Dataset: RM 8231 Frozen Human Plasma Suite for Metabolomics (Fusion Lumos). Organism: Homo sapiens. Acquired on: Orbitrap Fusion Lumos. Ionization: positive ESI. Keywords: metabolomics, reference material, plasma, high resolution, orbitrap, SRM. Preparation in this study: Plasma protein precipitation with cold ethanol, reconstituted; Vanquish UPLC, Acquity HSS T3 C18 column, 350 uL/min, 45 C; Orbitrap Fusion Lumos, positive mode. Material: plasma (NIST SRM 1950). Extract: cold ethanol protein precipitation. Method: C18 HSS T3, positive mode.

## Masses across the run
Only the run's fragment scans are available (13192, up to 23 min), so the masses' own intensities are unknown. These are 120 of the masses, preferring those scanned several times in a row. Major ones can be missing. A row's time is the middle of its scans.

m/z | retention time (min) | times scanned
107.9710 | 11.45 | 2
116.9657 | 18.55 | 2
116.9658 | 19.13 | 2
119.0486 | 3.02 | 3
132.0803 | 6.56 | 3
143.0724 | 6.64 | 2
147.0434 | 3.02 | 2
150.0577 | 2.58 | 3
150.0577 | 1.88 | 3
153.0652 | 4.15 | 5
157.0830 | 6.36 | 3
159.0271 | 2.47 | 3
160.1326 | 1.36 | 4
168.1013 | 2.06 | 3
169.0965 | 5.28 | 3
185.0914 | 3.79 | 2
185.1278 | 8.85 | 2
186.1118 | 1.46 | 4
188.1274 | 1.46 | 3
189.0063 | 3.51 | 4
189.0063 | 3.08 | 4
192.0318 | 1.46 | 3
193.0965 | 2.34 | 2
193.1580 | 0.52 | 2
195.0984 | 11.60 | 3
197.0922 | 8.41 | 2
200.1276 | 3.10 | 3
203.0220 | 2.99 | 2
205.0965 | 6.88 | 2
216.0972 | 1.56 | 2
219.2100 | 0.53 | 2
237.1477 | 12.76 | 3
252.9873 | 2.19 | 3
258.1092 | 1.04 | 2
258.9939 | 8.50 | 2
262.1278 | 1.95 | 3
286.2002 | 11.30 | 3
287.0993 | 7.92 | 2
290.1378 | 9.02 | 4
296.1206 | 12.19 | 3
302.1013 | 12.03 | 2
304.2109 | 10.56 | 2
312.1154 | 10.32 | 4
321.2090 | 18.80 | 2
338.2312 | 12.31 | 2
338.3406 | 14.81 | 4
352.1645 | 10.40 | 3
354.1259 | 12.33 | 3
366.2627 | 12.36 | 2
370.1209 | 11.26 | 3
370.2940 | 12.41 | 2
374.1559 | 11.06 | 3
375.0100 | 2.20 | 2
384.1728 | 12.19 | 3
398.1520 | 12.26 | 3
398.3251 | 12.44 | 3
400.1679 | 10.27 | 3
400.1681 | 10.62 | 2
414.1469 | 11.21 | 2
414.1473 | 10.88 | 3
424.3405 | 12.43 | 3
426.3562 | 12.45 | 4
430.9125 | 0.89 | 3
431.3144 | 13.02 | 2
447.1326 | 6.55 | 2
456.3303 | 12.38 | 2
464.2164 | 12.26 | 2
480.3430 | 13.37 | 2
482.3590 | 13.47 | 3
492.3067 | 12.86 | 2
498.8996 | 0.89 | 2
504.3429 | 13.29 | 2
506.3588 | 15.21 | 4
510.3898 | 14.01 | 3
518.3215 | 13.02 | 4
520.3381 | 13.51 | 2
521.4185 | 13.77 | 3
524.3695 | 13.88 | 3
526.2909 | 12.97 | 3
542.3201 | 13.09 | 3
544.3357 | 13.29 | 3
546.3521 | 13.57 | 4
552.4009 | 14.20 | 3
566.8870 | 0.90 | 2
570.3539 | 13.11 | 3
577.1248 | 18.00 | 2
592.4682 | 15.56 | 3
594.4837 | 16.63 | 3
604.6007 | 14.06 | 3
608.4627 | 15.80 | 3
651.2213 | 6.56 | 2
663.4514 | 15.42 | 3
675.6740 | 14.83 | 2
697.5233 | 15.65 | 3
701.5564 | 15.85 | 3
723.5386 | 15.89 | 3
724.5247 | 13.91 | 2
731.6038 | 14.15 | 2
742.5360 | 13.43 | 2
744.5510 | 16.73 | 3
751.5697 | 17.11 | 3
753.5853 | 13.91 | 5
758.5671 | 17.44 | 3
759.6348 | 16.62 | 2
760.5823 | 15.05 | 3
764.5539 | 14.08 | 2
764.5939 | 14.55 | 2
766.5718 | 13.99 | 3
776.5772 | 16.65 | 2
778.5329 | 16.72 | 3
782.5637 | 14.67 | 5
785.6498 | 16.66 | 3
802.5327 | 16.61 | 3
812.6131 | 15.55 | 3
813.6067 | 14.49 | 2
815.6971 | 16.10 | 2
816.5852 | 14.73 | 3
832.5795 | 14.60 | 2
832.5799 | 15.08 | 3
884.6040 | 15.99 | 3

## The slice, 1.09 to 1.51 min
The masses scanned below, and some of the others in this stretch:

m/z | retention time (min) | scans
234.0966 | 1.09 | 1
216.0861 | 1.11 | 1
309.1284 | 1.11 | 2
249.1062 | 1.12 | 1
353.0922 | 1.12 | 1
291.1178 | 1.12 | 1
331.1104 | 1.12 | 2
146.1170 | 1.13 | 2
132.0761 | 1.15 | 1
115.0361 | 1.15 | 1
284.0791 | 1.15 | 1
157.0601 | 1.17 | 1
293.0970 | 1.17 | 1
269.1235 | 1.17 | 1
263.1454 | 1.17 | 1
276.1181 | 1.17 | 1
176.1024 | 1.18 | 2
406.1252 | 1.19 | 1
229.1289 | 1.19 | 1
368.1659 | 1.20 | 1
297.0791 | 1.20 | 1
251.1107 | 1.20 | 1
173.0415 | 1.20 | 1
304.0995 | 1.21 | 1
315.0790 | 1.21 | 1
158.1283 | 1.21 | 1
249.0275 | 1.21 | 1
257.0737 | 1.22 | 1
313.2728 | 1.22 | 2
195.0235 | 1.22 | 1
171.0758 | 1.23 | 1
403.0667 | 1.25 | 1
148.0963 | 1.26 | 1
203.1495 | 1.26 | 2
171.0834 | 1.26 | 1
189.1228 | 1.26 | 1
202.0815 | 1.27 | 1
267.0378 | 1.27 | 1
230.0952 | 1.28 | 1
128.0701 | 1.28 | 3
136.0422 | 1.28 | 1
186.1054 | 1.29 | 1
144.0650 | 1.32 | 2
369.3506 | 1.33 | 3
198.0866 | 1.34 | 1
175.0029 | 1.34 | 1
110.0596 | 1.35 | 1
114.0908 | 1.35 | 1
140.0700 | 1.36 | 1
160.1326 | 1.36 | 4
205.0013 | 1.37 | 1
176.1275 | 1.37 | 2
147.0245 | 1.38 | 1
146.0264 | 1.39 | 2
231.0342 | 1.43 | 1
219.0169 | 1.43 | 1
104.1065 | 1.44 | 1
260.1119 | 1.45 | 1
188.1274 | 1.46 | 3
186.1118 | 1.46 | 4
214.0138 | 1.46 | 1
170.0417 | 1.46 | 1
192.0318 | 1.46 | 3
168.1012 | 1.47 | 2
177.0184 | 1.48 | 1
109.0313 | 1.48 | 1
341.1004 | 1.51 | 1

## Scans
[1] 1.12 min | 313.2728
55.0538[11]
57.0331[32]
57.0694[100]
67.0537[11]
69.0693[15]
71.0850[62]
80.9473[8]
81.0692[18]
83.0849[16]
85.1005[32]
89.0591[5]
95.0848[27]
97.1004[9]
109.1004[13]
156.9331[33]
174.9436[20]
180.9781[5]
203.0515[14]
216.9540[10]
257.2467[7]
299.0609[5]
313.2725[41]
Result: Probably MG 16:0, C19H38O4, as [M+H-H2O]+. Estimated probability 0.89.
Peaks: 55.0538 C4H7+; 57.0331 C3H5O+; 57.0694 C4H9+; 67.0537 C5H7+; 69.0693 C5H9+; 71.0850 C5H11+; 81.0692 C6H9+; 83.0849 C6H11+; 85.1005 C6H13+; 95.0848 C7H11+; 97.1004 C7H13+; 109.1004 C8H13+; 257.2467 C16H33O2+; 313.2725 C19H37O3+ precursor

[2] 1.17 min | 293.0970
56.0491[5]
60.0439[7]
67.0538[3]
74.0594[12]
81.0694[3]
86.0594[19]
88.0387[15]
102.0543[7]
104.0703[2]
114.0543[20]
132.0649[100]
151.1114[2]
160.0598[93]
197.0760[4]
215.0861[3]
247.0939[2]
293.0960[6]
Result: Level 2: EDTA | C10H16N2O8 | [M+H]+ | OC(=O)CN(CCN(CC(=O)O)CC(=O)O)CC(=O)O.
Peaks: 56.0491 C3H6N+; 60.0439 C2H6NO+; 74.0594 C3H8NO+; 86.0594 C4H8NO+; 88.0387 C3H6NO2+; 102.0543 C4H8NO2+; 104.0703 C4H10NO2+; 114.0543 C5H8NO2+; 132.0649 C5H10NO3+; 160.0598 C6H10NO4+ (piece *CCN(CC(=O)O)CC(=O)O); 293.0960 C10H17N2O8+ precursor

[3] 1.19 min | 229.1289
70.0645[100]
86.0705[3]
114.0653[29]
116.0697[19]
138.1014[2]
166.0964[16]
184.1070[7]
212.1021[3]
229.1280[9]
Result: [M+H]+ of C9H16N4O3. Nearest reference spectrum N(delta)-(5-Methyl-4-oxo-2-imidazolin-2-yl)ornithine, CC1N=C(NCCCC(N)C(=O)O)NC1=O; the fit is partial, so an isomer is as likely. The spectrum does not separate it from Cc1[nH]c(NCCCC(N)C(=O)O)nc1O.
Peaks: 70.0645 C4H8N+; 86.0705 C3H8N3+; 114.0653 C4H8N3O+; 116.0697 C5H10NO2+; 166.0964 C8H12N3O+; 184.1070 C8H14N3O2+; 212.1021 C9H14N3O3+; 229.1280 C9H17N4O3+ precursor

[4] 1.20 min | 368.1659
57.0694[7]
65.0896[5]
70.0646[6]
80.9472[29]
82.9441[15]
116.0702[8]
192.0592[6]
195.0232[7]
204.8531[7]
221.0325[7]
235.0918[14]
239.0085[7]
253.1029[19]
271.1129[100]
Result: Low-mass fragments fit 116.0702 C5H10NO2+, 70.0646 C4H8N+, 57.0694 C4H9+. No confident formula. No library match.

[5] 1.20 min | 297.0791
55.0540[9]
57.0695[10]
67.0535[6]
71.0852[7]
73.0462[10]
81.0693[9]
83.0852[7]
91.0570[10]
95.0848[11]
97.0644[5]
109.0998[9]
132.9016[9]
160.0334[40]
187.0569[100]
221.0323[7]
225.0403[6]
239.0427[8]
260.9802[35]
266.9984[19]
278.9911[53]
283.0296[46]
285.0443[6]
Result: Low-mass fragments fit 97.0644 C6H9O+, 95.0848 C7H11+, 83.0852 C6H11+, 81.0693 C6H9+, 71.0852 C5H11+, 67.0535 C5H7+, 57.0695 C4H9+, 55.0540 C4H7+. No confident formula. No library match.

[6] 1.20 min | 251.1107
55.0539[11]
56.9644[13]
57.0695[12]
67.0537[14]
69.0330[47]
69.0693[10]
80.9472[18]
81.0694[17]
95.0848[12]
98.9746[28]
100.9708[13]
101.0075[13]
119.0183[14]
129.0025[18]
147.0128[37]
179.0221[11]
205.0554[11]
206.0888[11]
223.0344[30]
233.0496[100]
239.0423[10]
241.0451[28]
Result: Comes out with scan 3, and the two masses fit one molecule, C9H16N4O3, as [M+H]+ there and [M+Na]+ here. The ion is then C9H16N4NaO3+.

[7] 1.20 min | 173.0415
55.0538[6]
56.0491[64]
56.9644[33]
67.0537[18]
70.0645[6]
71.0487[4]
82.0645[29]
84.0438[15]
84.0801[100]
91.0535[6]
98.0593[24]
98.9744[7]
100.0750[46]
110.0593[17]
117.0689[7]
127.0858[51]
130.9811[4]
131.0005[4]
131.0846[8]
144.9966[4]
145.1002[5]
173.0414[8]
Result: No confident formula. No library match.

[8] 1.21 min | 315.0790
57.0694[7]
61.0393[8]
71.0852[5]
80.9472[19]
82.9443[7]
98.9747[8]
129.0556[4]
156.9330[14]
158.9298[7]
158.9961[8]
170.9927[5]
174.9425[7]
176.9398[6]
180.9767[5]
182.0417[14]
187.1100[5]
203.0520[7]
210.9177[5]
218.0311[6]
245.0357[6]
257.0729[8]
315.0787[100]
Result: Comes out with scan 2, and together they fit one molecule, C10H16N2O8, as [M+H]+ there and [M+Na]+ here. So this ion is probably C10H16N2NaO8+.

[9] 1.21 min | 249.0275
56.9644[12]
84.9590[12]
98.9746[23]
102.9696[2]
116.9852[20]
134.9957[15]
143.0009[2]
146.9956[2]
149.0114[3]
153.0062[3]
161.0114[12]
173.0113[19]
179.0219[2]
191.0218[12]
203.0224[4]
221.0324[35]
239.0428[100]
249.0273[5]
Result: Reads as calcium adduct ion (CaC7H13O7+). Estimated probability 0.95.

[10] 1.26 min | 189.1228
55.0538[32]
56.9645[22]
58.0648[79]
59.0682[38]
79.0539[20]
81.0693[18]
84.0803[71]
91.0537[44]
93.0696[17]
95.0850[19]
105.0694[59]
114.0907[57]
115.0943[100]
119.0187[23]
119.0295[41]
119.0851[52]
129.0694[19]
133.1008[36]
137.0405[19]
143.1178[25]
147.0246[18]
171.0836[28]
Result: Losses from the precursor: CH2O2 to 143.1178, C2H5NO2 to 114.0907. Low-mass fragments fit 114.0907 C6H12NO+, 95.0850 C7H11+, 93.0696 C7H9+, 84.0803 C5H10N+, 81.0693 C6H9+, 79.0539 C6H7+, 58.0648 C3H8N+, 55.0538 C4H7+. No confident formula. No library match.

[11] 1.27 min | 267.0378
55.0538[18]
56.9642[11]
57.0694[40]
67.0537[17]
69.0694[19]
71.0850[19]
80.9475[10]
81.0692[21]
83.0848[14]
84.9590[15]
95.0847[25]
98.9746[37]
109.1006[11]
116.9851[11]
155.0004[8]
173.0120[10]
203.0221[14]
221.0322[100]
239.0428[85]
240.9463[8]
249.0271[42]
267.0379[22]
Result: Likely metal adduct ion. Estimated probability 0.54.

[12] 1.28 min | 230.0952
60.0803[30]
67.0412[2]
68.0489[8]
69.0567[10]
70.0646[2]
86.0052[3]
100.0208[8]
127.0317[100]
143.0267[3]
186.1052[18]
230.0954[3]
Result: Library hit: Ergothioneine; C9H15N3O2S; [M+H]+; C[N+](C)(C)C(Cc1cnc([S-])[nH]1)C(=O)O.
Peaks: 60.0803 C3H10N+ protonated trimethylamine; 68.0489 C4H6N+; 86.0052 C3H4NS+; 100.0208 C4H6NS+; 127.0317 C5H7N2S+; 143.0267 C5H7N2OS+; 186.1052 C8H16N3S+; 230.0954 C9H16N3O2S+ precursor

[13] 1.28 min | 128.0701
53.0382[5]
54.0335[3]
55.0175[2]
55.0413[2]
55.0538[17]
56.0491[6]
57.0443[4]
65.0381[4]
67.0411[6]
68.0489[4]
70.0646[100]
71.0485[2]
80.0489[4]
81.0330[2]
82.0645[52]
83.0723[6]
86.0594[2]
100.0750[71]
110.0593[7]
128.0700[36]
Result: Composition C6H10NO2+; not identified further. Estimated probability 0.99.
Peaks: 53.0382 C4H5+; 55.0538 C4H7+; 56.0491 C3H6N+; 70.0646 C4H8N+; 80.0489 C5H6N+; 82.0645 C5H8N+; 100.0750 C5H10NO+; 110.0593 C6H8NO+; 128.0700 C6H10NO2+ precursor

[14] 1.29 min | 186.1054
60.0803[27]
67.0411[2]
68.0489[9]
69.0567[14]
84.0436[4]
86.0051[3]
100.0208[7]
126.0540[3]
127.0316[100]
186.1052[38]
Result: Composition C8H16N3S+; not identified further. Possibly formed in the source. Estimated probability 1.00.
Peaks: 60.0803 C3H10N+; 68.0489 C4H6N+; 100.0208 C4H6NS+; 127.0316 C5H7N2S+; 186.1052 C8H16N3S+ precursor

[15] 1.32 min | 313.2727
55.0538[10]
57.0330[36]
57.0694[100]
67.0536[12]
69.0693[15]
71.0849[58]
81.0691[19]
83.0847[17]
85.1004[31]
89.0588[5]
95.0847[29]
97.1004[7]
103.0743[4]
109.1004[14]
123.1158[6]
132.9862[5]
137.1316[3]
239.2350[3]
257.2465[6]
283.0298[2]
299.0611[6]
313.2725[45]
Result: [M+H-H2O]+ of MG 16:0, C19H38O4. Estimated probability 0.92.
Peaks: 55.0538 C4H7+; 57.0330 C3H5O+; 57.0694 C4H9+; 67.0536 C5H7+; 69.0693 C5H9+; 71.0849 C5H11+; 81.0691 C6H9+; 83.0847 C6H11+; 85.1004 C6H13+; 95.0847 C7H11+; 97.1004 C7H13+; 103.0743 C5H11O2+; 109.1004 C8H13+; 123.1158 C9H15+; 257.2465 C16H33O2+; 313.2725 C19H37O3+ precursor

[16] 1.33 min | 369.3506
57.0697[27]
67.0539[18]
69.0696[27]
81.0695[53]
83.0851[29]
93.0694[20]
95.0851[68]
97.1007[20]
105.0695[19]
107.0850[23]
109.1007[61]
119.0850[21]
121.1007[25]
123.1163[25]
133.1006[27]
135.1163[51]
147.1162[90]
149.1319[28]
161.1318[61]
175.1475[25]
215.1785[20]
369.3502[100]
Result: Composition C27H45+; not identified further. Estimated probability 1.00. Class: Steroids and steroid derivatives.
Peaks: 57.0697 C4H9+; 67.0539 C5H7+; 69.0696 C5H9+; 81.0695 C6H9+; 83.0851 C6H11+; 93.0694 C7H9+; 95.0851 C7H11+; 97.1007 C7H13+; 105.0695 C8H9+; 107.0850 C8H11+; 109.1007 C8H13+; 119.0850 C9H11+; 121.1007 C9H13+; 123.1163 C9H15+; 133.1006 C10H13+; 135.1163 C10H15+; 147.1162 C11H15+; 149.1319 C11H17+; 161.1318 C12H17+; 175.1475 C13H19+; 215.1785 C16H23+; 369.3502 C27H45+ precursor

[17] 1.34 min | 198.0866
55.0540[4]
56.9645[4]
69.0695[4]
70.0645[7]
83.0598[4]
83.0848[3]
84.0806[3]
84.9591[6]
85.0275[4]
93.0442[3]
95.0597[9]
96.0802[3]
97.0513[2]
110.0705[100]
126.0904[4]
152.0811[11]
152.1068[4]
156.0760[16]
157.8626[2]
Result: [M+H]+ of C8H11N3O3. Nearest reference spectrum N-Acetylhistidine, c1[nH]cnc1CC(NC(C)=O)C(=O)O; the fit is partial, so an isomer is as likely.
Peaks: 83.0598 C4H7N2+; 93.0442 C5H5N2+; 95.0597 C5H7N2+; 110.0705 C5H8N3+; 152.0811 C7H10N3O+; 156.0760 C6H10N3O2+

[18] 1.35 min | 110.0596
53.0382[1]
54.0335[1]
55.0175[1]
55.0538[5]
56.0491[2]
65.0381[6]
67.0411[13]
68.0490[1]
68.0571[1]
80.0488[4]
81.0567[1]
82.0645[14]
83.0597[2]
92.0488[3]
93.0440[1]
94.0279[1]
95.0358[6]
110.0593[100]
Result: C6H8NO+; most likely C6H7NO as [M+H]+. No structure assigned. Estimated probability 0.74.
Peaks: 53.0382 C4H5+; 54.0335 C3H4N+; 55.0538 C4H7+; 56.0491 C3H6N+; 65.0381 C5H5+; 68.0490 C4H6N+; 80.0488 C5H6N+; 82.0645 C5H8N+; 92.0488 C6H6N+; 94.0279 C5H4NO+; 95.0358 C5H5NO+•; 110.0593 C6H8NO+ precursor

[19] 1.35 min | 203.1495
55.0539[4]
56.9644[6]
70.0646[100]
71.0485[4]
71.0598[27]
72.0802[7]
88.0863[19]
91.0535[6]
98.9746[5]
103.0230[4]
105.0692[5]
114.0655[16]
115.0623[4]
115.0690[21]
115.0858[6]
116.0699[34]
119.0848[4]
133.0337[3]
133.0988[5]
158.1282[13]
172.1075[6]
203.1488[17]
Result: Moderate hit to Symmetric dimethylarginine, NC(CCCNC(=NC)NC)C(=O)O; C8H18N4O2 as [M+H]+. The formula is firmer than the structure. Alternative with the same formula: N,N-dimethylarginine (CN(C)C(=N)NCCCC(N)C(=O)O).
Peaks: 70.0646 C4H8N+; 71.0598 C3H7N2+; 72.0802 C4H10N+; 88.0863 C3H10N3+; 115.0858 C5H11N2O+; 116.0699 C5H10NO2+; 158.1282 C7H16N3O+; 172.1075 C7H14N3O2+; 203.1488 C8H19N4O2+ precursor

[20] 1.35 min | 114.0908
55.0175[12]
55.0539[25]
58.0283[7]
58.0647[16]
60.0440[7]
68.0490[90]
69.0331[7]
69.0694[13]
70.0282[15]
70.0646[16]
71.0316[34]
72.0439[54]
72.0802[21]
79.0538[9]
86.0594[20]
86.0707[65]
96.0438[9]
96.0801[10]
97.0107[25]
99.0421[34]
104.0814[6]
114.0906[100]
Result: Composition C6H12NO+; not identified further. Estimated probability 1.00.
Ranked candidates for C6H11NO [M+H]+: 32% Caprolactam, OC1=NCCCCC1; 5% 2-imino-4-methylpentanal, CC(C)CC(=N)C=O; 5% 2-iminohexanal, CCCCC(=N)C=O; 58% something else
Peaks: 55.0175 C3H3O+; 55.0539 C4H7+; 58.0283 C2H4NO+; 58.0647 C3H8N+; 60.0440 C2H6NO+; 68.0490 C4H6N+; 69.0331 C4H5O+; 69.0694 C5H9+; 70.0282 C3H4NO+; 70.0646 C4H8N+; 72.0439 C3H6NO+; 72.0802 C4H10N+; 79.0538 C6H7+; 86.0594 C4H8NO+; 96.0801 C6H10N+; 114.0906 C6H12NO+ precursor

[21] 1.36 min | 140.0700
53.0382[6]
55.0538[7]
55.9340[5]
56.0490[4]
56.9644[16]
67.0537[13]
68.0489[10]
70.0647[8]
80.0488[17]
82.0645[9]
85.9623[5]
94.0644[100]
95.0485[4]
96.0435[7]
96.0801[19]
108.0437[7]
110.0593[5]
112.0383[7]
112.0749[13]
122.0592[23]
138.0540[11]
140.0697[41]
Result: Composition C7H10NO2+; not identified further. Estimated probability 1.00.
Ranked candidates: 7% deferiprone, Cc1c(O)c(=O)ccn1C as [M+H]+; 6% 5-(hydroxymethyl)-1-methylpyrrole-2-carbaldehyde, Cn1c(C=O)ccc1CO as [M+H]+; 3% 1,4-dimethylpyridin-1-ium-2,3-diol, Cc1cc[n+](C)c(O)c1O as [M+H]+; 84% something else
Peaks: 53.0382 C4H5+; 55.0538 C4H7+; 56.0490 C3H6N+; 67.0537 C5H7+; 68.0489 C4H6N+; 70.0647 C4H8N+; 80.0488 C5H6N+; 82.0645 C5H8N+; 94.0644 C6H8N+; 95.0485 C6H7O+; 96.0435 C5H6NO+; 96.0801 C6H10N+; 108.0437 C6H6NO+; 110.0593 C6H8NO+; 112.0383 C5H6NO2+; 112.0749 C6H10NO+; 122.0592 C7H8NO+; 140.0697 C7H10NO2+ precursor

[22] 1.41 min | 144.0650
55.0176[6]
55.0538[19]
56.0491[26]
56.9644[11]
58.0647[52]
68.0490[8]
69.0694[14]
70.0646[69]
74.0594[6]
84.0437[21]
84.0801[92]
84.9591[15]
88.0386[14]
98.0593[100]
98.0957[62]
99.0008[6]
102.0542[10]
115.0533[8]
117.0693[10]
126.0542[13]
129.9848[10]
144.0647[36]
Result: Composition C6H10NO3+; not identified further. Estimated probability 0.95.
Peaks: 55.0176 C3H3O+; 55.0538 C4H7+; 56.0491 C3H6N+; 58.0647 C3H8N+; 68.0490 C4H6N+; 69.0694 C5H9+; 70.0646 C4H8N+; 74.0594 C3H8NO+; 84.0437 C4H6NO+; 88.0386 C3H6NO2+; 98.0593 C5H8NO+; 102.0542 C4H8NO2+; 126.0542 C6H8NO2+; 144.0647 C6H10NO3+ precursor

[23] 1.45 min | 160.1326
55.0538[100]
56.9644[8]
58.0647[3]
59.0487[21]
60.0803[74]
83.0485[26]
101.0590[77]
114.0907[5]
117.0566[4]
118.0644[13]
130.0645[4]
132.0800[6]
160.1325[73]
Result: Composition C8H18NO2+; not identified further. Estimated probability 1.00.
Peaks: 55.0538 C4H7+; 59.0487 C3H7O+; 60.0803 C3H10N+; 83.0485 C5H7O+; 101.0590 C5H9O2+; 114.0907 C6H12NO+; 160.1325 C8H18NO2+ precursor

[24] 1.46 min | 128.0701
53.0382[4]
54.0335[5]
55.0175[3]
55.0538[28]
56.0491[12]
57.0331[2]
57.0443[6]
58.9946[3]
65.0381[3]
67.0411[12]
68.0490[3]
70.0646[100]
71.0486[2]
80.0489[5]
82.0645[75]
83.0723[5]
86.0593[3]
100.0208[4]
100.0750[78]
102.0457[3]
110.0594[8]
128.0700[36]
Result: Composition C6H10NO2+; not identified further. Estimated probability 0.99.
Peaks: 53.0382 C4H5+; 54.0335 C3H4N+; 55.0538 C4H7+; 56.0491 C3H6N+; 70.0646 C4H8N+; 80.0489 C5H6N+; 82.0645 C5H8N+; 100.0750 C5H10NO+; 110.0594 C6H8NO+; 128.0700 C6H10NO2+ precursor

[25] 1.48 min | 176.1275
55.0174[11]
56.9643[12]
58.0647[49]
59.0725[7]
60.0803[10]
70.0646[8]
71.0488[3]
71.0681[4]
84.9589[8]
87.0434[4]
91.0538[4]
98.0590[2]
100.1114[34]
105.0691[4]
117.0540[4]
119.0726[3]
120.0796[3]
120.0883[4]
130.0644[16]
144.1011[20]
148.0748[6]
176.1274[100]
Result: Composition C8H18NO3+; not identified further. Estimated probability 0.99.
Ranked candidates for C8H17NO3 [M]+: 18% (2-carboxy-3-methoxypropyl)-trimethylazanium, COCC(C[N+](C)(C)C)C(=O)[O-]; 82% something else
Peaks: 55.0174 C3H3O+; 58.0647 C3H8N+; 60.0803 C3H10N+; 70.0646 C4H8N+; 71.0488 C4H7O+; 87.0434 C4H7O2+; 91.0538 C7H7+; 98.0590 C5H8NO+; 100.1114 C6H14N+; 105.0691 C8H9+; 117.0540 C5H9O3+; 144.1011 C7H14NO2+; 176.1274 C8H18NO3+ precursor

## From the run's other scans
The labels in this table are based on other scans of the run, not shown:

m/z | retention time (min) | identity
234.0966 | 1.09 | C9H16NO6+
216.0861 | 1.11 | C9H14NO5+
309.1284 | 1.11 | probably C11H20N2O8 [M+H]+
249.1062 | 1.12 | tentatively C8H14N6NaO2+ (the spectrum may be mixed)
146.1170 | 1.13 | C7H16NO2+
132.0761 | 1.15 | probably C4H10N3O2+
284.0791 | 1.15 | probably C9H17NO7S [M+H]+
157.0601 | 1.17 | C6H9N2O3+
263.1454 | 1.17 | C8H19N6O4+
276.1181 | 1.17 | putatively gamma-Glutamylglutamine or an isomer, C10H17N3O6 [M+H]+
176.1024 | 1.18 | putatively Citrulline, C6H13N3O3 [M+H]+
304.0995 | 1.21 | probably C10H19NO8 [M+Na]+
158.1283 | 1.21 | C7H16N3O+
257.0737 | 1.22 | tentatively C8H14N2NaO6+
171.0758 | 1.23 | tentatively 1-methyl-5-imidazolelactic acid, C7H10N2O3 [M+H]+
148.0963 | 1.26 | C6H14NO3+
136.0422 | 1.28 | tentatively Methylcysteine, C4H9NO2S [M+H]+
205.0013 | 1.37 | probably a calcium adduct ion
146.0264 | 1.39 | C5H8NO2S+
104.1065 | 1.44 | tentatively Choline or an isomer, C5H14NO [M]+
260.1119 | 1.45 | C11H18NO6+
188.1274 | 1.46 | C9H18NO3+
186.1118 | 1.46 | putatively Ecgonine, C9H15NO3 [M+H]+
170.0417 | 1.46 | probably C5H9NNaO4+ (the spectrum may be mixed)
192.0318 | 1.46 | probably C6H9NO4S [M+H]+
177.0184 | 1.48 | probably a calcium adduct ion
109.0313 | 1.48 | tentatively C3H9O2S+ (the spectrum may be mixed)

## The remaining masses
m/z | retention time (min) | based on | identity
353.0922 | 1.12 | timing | probably [M+2Na-H]+ of the molecule that gives 309.1284 (C11H20N2O8)
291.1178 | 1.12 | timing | probably [M+H-H2O]+ of the molecule that gives 309.1284 (C11H20N2O8)
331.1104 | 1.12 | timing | probably [M+Na]+ of the molecule that gives 309.1284 (C11H20N2O8)
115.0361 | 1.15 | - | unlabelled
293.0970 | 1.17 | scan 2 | putatively EDTA, C10H16N2O8 [M+H]+, usually a lab contaminant
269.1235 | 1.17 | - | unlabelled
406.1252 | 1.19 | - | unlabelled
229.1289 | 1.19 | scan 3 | tentatively N(delta)-(5-Methyl-4-oxo-2-imidazolin-2-yl)ornithine or an isomer, C9H16N4O3 [M+H]+
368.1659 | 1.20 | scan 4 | unlabelled
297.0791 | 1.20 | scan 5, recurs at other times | unlabelled (perhaps background, or a peak's tail)
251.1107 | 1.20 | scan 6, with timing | probably [M+Na]+ of the molecule that gives 229.1289 (C9H16N4O3)
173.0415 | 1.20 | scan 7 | unlabelled
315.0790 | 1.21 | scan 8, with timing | probably [M+Na]+ of the molecule that gives 293.0970 (putatively EDTA), usually a lab contaminant
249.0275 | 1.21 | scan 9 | probably a calcium adduct ion
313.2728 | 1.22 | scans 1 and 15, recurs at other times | likely MG 16:0, C19H38O4 [M+H-H2O]+ (perhaps background, or a peak's tail)
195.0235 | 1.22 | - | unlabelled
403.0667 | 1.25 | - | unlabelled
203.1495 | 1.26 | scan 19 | tentatively Symmetric dimethylarginine or an isomer, C8H18N4O2 [M+H]+
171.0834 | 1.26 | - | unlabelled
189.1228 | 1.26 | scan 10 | unlabelled
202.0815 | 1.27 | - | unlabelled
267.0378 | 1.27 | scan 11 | probably a metal adduct ion
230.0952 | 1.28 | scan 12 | putatively Ergothioneine, C9H15N3O2S [M+H]+
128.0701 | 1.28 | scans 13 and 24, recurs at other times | C6H10NO2+ (perhaps background, or a peak's tail)
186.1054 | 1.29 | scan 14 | C8H16N3S+
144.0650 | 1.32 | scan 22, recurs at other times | C6H10NO3+ (perhaps background, or a peak's tail)
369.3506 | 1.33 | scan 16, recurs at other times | C27H45+ (perhaps background, or a peak's tail)
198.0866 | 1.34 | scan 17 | tentatively N-Acetylhistidine or an isomer, C8H11N3O3 [M+H]+
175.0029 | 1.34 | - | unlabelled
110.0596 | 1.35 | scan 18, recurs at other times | probably C6H7NO [M+H]+ (perhaps background, or a peak's tail)
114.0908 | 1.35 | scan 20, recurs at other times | C6H12NO+ (perhaps background, or a peak's tail)
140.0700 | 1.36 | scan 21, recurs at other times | C7H10NO2+ (perhaps background, or a peak's tail)
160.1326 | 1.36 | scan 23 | C8H18NO2+
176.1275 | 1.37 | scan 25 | C8H18NO3+
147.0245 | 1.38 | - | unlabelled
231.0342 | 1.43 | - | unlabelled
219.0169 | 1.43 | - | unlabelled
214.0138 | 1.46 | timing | probably [M+Na]+ of the molecule that gives 192.0318 (C6H9NO4S)
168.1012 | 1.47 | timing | probably [M+H-H2O]+ of the molecule that gives 186.1118 (putatively Ecgonine)
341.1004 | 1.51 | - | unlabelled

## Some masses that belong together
- At 1.11 min, 4 masses probably come from one molecule, C11H20N2O8: 309.1284 [M+H]+, 331.1104 [M+Na]+, 291.1178 [M+H-H2O]+ and 353.0922 [M+2Na-H]+.
- At 1.17 min, 2 masses probably come from one molecule, putatively EDTA (C10H16N2O8), usually a lab contaminant: 293.0970 [M+H]+ and 315.0790 [M+Na]+.
- At 1.19 min, 2 masses probably come from one molecule, tentatively N(delta)-(5-Methyl-4-oxo-2-imidazolin-2-yl)ornithine or an isomer (C9H16N4O3): 229.1289 [M+H]+ and 251.1107 [M+Na]+.
- At 1.46 min, 2 masses probably come from one molecule, putatively Ecgonine (C9H15NO3): 186.1118 [M+H]+ and 168.1012 [M+H-H2O]+.
- At 1.46 min, 2 masses probably come from one molecule, C6H9NO4S: 192.0318 [M+H]+ and 214.0138 [M+Na]+.